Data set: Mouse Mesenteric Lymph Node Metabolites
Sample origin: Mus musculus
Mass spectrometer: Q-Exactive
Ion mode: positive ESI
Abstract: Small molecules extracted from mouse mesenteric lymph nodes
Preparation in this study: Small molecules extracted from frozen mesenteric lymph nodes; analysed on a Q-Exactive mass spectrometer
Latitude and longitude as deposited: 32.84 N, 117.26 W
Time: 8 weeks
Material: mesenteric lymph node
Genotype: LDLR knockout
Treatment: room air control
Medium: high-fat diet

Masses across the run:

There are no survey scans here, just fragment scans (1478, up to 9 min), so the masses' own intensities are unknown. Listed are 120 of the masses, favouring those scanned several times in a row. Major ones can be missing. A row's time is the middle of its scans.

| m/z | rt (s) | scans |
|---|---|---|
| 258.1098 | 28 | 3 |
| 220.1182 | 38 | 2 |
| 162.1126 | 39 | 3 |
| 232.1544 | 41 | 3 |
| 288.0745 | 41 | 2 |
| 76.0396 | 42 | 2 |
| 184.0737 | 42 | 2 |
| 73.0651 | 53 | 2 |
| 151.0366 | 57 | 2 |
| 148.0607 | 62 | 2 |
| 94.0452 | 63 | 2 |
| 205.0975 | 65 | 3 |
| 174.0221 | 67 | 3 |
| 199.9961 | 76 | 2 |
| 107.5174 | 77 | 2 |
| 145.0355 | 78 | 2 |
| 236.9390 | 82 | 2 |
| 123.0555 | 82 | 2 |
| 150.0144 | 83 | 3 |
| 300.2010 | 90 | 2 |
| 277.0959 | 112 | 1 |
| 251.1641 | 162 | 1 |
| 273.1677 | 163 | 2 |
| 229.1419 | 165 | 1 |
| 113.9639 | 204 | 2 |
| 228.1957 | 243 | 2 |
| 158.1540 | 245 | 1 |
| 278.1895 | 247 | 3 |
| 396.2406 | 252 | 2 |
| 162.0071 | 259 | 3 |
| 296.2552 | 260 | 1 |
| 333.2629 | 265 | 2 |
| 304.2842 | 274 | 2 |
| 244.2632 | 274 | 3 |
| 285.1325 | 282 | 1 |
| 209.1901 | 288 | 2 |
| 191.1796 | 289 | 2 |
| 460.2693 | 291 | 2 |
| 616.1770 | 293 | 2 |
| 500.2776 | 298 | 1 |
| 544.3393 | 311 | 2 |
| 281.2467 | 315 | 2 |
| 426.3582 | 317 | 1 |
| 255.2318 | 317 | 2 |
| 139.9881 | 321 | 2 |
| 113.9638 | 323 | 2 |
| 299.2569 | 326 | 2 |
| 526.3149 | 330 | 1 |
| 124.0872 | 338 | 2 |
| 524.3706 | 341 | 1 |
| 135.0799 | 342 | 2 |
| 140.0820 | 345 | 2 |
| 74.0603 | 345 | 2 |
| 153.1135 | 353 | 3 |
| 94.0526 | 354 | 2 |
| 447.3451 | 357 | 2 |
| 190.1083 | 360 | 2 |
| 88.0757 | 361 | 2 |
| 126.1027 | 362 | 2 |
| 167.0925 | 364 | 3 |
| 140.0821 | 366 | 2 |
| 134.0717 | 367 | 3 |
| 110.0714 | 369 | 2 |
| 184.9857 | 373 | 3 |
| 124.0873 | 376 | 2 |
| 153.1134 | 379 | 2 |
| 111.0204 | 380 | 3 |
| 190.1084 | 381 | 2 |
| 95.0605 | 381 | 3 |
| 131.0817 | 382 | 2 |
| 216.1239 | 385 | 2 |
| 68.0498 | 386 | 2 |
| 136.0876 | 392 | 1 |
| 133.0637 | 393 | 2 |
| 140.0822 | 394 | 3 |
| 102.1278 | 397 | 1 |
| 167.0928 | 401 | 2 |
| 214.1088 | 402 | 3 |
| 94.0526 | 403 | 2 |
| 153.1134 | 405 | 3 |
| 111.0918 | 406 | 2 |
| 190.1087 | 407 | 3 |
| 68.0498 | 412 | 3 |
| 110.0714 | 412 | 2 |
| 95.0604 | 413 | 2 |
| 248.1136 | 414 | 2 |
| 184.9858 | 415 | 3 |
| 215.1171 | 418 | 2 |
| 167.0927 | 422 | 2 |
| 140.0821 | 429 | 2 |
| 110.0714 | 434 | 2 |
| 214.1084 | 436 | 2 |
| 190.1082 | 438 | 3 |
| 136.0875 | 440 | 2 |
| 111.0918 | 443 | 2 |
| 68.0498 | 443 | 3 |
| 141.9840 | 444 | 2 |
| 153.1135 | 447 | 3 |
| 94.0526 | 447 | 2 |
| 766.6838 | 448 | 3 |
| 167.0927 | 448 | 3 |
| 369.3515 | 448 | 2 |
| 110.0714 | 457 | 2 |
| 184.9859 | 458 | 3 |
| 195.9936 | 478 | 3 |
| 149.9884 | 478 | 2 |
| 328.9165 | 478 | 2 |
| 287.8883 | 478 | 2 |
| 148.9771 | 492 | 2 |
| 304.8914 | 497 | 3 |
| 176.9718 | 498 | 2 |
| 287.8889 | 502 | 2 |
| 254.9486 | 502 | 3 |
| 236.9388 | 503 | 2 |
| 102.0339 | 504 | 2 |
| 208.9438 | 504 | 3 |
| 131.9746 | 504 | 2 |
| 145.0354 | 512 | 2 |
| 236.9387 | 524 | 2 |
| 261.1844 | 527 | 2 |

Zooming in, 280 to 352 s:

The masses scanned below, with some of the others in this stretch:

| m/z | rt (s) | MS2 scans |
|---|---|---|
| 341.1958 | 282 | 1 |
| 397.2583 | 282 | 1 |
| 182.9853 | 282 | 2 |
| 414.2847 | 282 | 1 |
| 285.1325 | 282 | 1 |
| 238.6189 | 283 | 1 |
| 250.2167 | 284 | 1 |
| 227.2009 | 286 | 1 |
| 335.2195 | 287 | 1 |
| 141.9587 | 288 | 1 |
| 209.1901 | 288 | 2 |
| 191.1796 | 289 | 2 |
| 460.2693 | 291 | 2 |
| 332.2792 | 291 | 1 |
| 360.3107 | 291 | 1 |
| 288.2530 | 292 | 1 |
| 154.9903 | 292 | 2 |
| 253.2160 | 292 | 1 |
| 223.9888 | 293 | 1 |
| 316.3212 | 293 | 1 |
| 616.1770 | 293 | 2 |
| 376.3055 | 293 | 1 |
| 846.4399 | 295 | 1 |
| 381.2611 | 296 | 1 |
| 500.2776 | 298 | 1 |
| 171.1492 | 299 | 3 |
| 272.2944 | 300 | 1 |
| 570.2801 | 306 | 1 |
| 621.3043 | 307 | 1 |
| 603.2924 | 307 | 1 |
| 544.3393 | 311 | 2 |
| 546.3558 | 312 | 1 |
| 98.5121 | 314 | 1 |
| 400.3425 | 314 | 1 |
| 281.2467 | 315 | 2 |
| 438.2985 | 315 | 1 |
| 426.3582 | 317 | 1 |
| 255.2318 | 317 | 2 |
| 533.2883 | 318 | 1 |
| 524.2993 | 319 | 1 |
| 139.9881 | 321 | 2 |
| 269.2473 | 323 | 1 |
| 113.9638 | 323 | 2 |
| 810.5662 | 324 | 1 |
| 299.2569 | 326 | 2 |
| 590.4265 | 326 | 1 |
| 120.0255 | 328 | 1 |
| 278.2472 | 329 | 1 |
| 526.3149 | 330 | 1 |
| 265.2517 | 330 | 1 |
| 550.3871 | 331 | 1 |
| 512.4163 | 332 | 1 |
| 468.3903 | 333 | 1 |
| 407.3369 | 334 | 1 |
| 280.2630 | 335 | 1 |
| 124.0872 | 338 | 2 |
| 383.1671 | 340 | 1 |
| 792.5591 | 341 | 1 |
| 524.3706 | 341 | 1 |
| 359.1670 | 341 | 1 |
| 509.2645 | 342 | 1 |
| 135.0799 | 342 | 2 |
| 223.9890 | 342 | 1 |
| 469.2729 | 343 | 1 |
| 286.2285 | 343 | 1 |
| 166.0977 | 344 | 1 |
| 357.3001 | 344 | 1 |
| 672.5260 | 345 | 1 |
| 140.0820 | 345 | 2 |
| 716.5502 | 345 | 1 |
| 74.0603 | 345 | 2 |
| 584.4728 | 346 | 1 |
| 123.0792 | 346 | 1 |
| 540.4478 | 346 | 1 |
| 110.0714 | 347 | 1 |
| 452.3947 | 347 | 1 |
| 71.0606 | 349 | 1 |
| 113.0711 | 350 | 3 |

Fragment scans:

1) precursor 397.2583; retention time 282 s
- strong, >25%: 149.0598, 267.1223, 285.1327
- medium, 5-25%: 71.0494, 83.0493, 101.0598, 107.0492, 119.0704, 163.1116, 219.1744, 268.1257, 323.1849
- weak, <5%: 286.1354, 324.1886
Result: Assigned ions: 285.1327 C14H21O6+, 267.1223 C14H19O5+, 149.0598 C9H9O2+, 107.0492 C7H7O+. [M+H]+ of C22H36O6, probably CC(C)(C)c1cc(CCC(=O)OCC(CO)(CO)CO)cc(C(C)(C)C)c1O. Class: Fatty Acyls.
Chance of each structure for C22H36O6 [M+H]+: CC(C)(C)c1cc(CCC(=O)OCC(CO)(CO)CO)cc(C(C)(C)C)c1O 0.71; CC(C)(C)c1cc(CCC(=O)C(O)C(CO)(CO)CO)cc(C(C)(C)C)c1O 0.03; none of these 0.26

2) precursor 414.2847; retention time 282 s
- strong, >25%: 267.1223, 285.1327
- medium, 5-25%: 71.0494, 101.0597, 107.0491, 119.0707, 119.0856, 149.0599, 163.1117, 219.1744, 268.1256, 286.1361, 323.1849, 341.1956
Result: Comes out with scan 1, and the two masses fit one molecule, C22H36O6, as [M+H]+ there and [M+NH4]+ here. The ion is then C22H40NO6+.

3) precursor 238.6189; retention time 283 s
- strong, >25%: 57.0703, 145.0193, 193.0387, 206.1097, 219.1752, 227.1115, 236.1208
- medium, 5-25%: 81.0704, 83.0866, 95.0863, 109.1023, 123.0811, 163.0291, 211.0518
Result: Unassigned.

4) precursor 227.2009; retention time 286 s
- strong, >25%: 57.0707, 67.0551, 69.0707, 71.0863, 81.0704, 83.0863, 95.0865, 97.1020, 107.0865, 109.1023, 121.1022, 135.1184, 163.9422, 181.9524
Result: A weak lead: FA 14:1, C14H26O2, [M+H]+.

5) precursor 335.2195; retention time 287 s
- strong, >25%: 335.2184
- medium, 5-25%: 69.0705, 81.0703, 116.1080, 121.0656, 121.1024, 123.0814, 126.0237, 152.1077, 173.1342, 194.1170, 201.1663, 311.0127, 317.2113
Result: Low-mass fragments fit 123.0814 C8H11O+, 121.1024 C9H13+, 121.0656 C8H9O+, 81.0703 C6H9+, 69.0705 C5H9+.

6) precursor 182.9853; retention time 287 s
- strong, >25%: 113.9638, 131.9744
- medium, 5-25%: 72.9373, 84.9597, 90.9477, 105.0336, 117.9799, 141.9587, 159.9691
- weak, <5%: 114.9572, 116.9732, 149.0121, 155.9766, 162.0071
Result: Reads as inorganic or metal-containing ion.

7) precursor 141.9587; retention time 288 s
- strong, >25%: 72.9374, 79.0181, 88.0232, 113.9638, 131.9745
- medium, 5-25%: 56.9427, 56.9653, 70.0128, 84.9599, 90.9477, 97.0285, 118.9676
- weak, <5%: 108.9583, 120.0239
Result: Reads as inorganic or metal-containing ion.

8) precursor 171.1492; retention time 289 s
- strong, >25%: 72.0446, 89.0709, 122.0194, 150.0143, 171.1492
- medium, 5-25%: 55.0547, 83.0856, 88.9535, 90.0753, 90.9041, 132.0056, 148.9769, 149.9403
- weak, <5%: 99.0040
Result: Fragment formulas: 89.0709 C3H9N2O+, 83.0856 C6H11+, 72.0446 C3H6NO+, 55.0547 C4H7+. Tentatively 3-Cyclohexyl-1,1-dimethylurea, CN(C)C(=O)NC1CCCCC1 (C9H18N2O, [M+H]+).
Chance of each structure for C9H18N2O [M+H]+: 3-Cyclohexyl-1,1-dimethylurea, CN(C)C(=O)NC1CCCCC1 0.61; none of these 0.39

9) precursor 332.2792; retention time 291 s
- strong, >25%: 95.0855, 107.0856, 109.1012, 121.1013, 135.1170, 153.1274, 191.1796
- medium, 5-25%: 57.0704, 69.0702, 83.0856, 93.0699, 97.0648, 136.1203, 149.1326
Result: Fragments: 135.1170 C10H15+, 109.1012 C8H13+, 95.0855 C7H11+. Ion C18H38NO4+, likely [M+NH4]+ of C18H34O4; structure open.
Chance of each structure for C18H34O4 [M+NH4]+: CC(C)CC(C)(C#CC(C)(CC(C)C)OCCO)OCCO 0.29; none of these 0.71

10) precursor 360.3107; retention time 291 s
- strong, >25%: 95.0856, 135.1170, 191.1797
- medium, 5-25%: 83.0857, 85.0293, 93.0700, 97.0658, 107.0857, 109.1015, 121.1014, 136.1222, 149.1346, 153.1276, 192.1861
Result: Assigned ions: 191.1797 C14H23+, 135.1170 C10H15+. Tentative composition C20H42NO4+.
Chance of each structure for C20H38O4 [M+NH4]+: 3-hexanoyloxytetradecanoic acid, CCCCCCCCCCCC(CC(=O)O)OC(=O)CCCCC 0.06; 8-hexanoyloxytetradecanoic acid, CCCCCCC(CCCCCCC(=O)O)OC(=O)CCCCC 0.04; none of these 0.90

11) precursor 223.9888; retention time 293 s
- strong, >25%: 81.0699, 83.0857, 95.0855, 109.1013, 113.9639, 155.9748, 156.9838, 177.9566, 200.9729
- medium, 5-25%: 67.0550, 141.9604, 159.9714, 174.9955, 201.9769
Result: Reads as inorganic or metal-containing ion.

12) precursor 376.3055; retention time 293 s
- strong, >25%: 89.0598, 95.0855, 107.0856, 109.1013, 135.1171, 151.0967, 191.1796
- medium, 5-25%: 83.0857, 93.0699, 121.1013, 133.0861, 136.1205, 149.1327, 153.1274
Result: Assigned product ions: 151.0967 C6H15O4+, 135.1171 C10H15+, 95.0855 C7H11+. Ion C20H42NO5+, likely [M+NH4]+ of C20H38O5; structure open.

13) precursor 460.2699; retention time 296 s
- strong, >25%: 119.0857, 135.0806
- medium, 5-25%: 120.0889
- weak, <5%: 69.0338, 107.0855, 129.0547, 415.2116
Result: Low-mass fragments fit 119.0857 C9H11+. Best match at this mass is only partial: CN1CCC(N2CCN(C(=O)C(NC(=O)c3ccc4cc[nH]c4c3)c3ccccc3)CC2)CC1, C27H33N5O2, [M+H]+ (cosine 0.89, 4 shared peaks).

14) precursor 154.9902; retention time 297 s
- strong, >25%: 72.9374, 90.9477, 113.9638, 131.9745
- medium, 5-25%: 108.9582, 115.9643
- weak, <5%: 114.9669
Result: Reads as inorganic or metal-containing ion.

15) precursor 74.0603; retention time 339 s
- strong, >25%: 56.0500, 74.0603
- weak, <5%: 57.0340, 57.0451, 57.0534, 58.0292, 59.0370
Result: Mass differences fit H2O to 56.0500. Assigned ions: 58.0292 C2H4NO+, 57.0340 C3H5O+, 56.0500 C3H6N+. Ion C3H8NO+, likely [M+H]+ of C3H7NO; structure open.
Chance of each structure for C3H7NO [M+H]+: Aminoacetone, CC(=O)CN 0.42; Acetone oxime, CC(C)=NO 0.06; N-Methylacetamide, CNC(C)=O 0.03; 3-Aminopropanal, NCCC=O 0.03; none of these 0.46

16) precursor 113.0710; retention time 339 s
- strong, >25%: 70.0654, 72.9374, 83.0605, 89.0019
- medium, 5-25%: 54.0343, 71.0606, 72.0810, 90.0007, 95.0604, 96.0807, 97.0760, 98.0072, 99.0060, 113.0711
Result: Mass differences fit H2O to 95.0604, CH2O to 83.0605, C2H2O to 71.0606, HNCO to 70.0654. Ion C5H9N2O+, likely [M+H]+ of C5H8N2O; structure open. A better scan would help confirm this.

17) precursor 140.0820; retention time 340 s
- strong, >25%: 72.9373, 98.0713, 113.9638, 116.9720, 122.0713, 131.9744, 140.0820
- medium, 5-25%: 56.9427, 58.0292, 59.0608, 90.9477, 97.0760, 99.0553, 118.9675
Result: Mass differences fit H2O to 122.0713, C2H2O to 98.0713. Fragments: 122.0713 C6H8N3+, 99.0553 C4H7N2O+, 98.0713 C4H8N3+, 97.0760 C5H9N2+, 59.0608 C2H7N2+, 58.0292 C2H4NO+. Ion C6H10N3O+, likely [M+H]+ of C6H9N3O; structure open. Much of the strong signal is not assigned to this ion.

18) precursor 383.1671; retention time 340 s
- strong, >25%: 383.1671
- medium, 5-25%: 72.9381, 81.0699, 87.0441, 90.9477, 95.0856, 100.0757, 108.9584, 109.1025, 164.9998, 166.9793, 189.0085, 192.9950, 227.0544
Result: Probably not a sample metabolite as such: iron adduct ion, FeC14H35N2O4S+.

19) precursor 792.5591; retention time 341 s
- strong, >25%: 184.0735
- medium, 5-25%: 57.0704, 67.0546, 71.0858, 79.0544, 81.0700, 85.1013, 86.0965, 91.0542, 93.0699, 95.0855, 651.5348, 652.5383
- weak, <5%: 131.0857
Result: Fragment formulas: 184.0735 C5H15NO4P+, 95.0855 C7H11+, 91.0542 C7H7+, 86.0965 C5H12N+, 81.0700 C6H9+, 57.0704 C4H9+. Tentative composition C45H79NO8P+. Class: Glycerophospholipids.

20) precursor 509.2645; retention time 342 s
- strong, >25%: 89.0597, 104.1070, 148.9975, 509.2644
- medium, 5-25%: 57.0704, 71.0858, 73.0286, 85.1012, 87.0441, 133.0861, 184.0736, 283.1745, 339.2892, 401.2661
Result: Fragments: 148.9975 C2H7NaO4P+, 87.0441 C4H7O2+, 85.1012 C6H13+, 73.0286 C3H5O2+, 71.0858 C5H11+, 57.0704 C4H9+. Ion C25H43NaO7P+, likely [M+Na]+ of C25H43O7P; structure open.
Chance of each structure for C25H43O7P [M+Na]+: CCCCCC=CCC=CCC=CCC=CCCCC(=O)OCC(O)COP(=O)(O)OCC (in silico) 0.16; none of these 0.84

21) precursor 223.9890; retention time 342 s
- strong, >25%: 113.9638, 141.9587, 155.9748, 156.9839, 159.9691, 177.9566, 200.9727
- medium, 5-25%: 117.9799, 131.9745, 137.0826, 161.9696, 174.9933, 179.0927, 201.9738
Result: Reads as inorganic or metal-containing ion.

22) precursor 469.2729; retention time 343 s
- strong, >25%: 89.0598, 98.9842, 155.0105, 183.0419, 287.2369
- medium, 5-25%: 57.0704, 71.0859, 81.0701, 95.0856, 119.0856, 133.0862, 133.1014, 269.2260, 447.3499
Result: Tentative composition C25H42O6P+. This ion alone may not settle the call.

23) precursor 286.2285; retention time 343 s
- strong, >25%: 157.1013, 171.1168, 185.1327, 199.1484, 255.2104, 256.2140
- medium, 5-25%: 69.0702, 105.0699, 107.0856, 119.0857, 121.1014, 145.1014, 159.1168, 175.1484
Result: Low-mass fragments fit 171.1168 C13H15+, 157.1013 C12H13+, 119.0857 C9H11+, 107.0856 C8H11+, 69.0702 C5H9+.

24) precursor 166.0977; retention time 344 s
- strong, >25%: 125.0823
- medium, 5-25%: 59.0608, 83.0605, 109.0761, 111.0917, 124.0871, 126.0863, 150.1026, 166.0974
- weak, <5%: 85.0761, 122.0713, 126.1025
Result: Mass differences fit C2H2O to 124.0871. Tentative composition C8H12N3O+. This ion alone may not settle the call.

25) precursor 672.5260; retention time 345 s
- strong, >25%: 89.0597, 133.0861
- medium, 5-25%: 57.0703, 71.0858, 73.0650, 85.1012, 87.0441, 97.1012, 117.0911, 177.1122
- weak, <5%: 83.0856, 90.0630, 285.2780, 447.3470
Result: Assigned ions: 177.1122 C8H17O4+, 133.0861 C6H13O3+, 89.0597 C4H9O2+, 85.1012 C6H13+, 71.0858 C5H11+, 57.0703 C4H9+. Tentatively CCCCCCCCCCCCCCOCCOCCOCCOCCOCCOCCOCCOCCOCCOCCO or a related isomer (C34H70O11, [M+NH4]+).

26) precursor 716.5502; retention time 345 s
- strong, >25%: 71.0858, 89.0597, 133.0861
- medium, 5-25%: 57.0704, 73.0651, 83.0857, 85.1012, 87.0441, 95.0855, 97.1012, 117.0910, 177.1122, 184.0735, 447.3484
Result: Peaks explained: 133.0861 C6H13O3+, 89.0597 C4H9O2+, 71.0858 C5H11+. Tentatively CCCCCCCCCCCCCCOCCOCCOCCOCCOCCOCCOCCOCCOCCOCCOCCO or a related isomer (C36H74O12, [M+NH4]+). Class: Organooxygen compounds.

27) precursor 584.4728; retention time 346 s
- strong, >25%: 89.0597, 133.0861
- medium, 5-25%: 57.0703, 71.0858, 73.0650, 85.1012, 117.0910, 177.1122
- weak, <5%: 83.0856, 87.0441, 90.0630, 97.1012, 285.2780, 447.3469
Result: Peaks explained: 177.1122 C8H17O4+, 133.0861 C6H13O3+, 89.0597 C4H9O2+, 85.1012 C6H13+, 71.0858 C5H11+, 57.0703 C4H9+. Tentatively CCCCCCCCCCCCCCOCCOCCOCCOCCOCCOCCOCCOCCO or a related isomer (C30H62O9, [M+NH4]+).

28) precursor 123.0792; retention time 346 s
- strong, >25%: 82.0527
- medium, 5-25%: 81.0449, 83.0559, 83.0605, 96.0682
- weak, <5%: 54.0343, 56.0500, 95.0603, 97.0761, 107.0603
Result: Low-mass fragments fit 83.0605 C4H7N2+, 81.0449 C4H5N2+.

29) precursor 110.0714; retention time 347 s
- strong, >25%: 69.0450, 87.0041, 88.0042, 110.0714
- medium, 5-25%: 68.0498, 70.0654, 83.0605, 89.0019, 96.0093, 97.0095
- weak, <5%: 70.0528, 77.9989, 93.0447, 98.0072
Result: Mass differences fit HCN to 83.0605. Composition C5H8N3+; not identified further. A better scan would help confirm this.

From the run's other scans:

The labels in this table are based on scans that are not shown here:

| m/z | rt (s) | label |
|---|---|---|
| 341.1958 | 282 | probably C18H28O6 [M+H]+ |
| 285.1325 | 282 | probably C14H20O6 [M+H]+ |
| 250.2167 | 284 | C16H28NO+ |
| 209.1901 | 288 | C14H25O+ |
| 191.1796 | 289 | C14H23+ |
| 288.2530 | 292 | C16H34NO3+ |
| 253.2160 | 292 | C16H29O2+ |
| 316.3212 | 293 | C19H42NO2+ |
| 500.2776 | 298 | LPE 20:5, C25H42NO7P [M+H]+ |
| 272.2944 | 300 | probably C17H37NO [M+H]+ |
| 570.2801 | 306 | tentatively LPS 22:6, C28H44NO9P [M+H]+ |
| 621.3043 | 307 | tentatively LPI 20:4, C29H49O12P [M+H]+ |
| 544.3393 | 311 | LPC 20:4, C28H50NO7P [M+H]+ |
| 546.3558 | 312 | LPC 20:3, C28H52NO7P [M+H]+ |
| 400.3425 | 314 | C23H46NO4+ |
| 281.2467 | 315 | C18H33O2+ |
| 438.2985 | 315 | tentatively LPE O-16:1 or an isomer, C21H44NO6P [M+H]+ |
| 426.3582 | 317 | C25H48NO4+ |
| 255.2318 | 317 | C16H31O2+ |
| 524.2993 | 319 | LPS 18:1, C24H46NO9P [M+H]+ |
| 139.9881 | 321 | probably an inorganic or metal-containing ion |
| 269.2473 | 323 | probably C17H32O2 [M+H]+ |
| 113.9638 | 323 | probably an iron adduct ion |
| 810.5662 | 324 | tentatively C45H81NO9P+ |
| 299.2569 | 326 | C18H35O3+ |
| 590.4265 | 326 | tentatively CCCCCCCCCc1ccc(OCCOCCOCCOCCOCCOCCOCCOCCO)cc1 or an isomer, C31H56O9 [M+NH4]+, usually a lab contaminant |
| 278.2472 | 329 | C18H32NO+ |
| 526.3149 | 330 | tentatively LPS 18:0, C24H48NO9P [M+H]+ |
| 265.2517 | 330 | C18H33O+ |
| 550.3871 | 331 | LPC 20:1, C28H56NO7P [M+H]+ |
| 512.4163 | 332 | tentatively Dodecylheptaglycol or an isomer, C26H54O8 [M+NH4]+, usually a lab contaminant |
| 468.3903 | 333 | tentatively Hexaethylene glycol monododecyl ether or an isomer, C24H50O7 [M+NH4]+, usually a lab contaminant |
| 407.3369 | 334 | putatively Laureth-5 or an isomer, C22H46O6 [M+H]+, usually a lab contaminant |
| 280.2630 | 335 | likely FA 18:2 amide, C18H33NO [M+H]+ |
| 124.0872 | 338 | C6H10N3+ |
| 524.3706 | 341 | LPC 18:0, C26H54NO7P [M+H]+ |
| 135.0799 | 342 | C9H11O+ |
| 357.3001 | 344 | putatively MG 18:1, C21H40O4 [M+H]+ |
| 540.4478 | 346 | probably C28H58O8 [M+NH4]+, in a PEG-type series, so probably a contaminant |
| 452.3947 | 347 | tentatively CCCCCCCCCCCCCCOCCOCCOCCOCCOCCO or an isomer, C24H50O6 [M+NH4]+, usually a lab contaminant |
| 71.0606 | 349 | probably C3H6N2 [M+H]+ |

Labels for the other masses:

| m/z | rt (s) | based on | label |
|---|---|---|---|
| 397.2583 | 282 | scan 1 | likely CC(C)(C)c1cc(CCC(=O)OCC(CO)(CO)CO)cc(C(C)(C)C)c1O, C22H36O6 [M+H]+, usually a lab contaminant |
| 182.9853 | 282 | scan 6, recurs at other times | probably an inorganic or metal-containing ion (perhaps background, or a peak's tail) |
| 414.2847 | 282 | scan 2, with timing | probably [M+NH4]+ of the molecule that gives 397.2583 (C22H36O6), usually a lab contaminant |
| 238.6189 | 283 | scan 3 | unknown |
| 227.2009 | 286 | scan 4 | tentatively FA 14:1, C14H26O2 [M+H]+ |
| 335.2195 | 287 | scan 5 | unknown |
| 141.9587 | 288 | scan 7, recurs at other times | probably an inorganic or metal-containing ion (perhaps background, or a peak's tail) |
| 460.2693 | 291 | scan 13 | unknown |
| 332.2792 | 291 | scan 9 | probably C18H34O4 [M+NH4]+ |
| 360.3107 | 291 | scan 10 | tentatively C20H42NO4+ |
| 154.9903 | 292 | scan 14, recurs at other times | probably an inorganic or metal-containing ion (perhaps background, or a peak's tail) |
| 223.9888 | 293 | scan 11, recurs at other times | probably an inorganic or metal-containing ion (perhaps background, or a peak's tail) |
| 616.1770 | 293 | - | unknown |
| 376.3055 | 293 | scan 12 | probably C20H38O5 [M+NH4]+ |
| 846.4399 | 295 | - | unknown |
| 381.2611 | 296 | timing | probably [M+Na]+ of the molecule that gives 376.3055 (C20H38O5) |
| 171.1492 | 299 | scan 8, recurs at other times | tentatively 3-Cyclohexyl-1,1-dimethylurea, C9H18N2O [M+H]+ (perhaps background, or a peak's tail) |
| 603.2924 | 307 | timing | probably [M+H-H2O]+ of the molecule that gives 621.3043 (tentatively LPI 20:4) |
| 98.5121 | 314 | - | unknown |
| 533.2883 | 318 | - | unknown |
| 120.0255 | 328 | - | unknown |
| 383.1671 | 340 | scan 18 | probably an iron adduct ion |
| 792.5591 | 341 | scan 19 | tentatively C45H79NO8P+ |
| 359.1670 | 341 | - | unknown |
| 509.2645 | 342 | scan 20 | probably C25H43O7P [M+Na]+ |
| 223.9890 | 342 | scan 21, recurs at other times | probably an inorganic or metal-containing ion (perhaps background, or a peak's tail) |
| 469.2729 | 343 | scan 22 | tentatively C25H42O6P+ |
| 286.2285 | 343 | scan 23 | unknown |
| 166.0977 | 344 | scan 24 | tentatively C8H12N3O+ |
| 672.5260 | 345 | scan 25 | tentatively CCCCCCCCCCCCCCOCCOCCOCCOCCOCCOCCOCCOCCOCCOCCO or an isomer, C34H70O11 [M+NH4]+, usually a lab contaminant |
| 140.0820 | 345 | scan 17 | probably C6H9N3O [M+H]+ (the spectrum may be mixed) |
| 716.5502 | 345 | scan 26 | tentatively CCCCCCCCCCCCCCOCCOCCOCCOCCOCCOCCOCCOCCOCCOCCOCCO or an isomer, C36H74O12 [M+NH4]+, usually a lab contaminant |
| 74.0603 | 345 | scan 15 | probably C3H7NO [M+H]+ |
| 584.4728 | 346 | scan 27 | tentatively CCCCCCCCCCCCCCOCCOCCOCCOCCOCCOCCOCCOCCO or an isomer, C30H62O9 [M+NH4]+, usually a lab contaminant |
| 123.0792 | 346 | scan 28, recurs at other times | unknown (perhaps background, or a peak's tail) |
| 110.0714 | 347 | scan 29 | probably C5H8N3+ |
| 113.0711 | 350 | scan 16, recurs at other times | probably C5H8N2O [M+H]+ (perhaps background, or a peak's tail) |

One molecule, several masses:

- At 282 s, 2 masses probably come from one molecule, likely CC(C)(C)c1cc(CCC(=O)OCC(CO)(CO)CO)cc(C(C)(C)C)c1O (C22H36O6), usually a lab contaminant: 397.2583 [M+H]+ and 414.2847 [M+NH4]+.
- At 293 s, 2 masses probably come from one molecule, C20H38O5: 376.3055 [M+NH4]+ and 381.2611 [M+Na]+.
- At 307 s, 2 masses probably come from one molecule, tentatively LPI 20:4 (C29H49O12P): 621.3043 [M+H]+ and 603.2924 [M+H-H2O]+.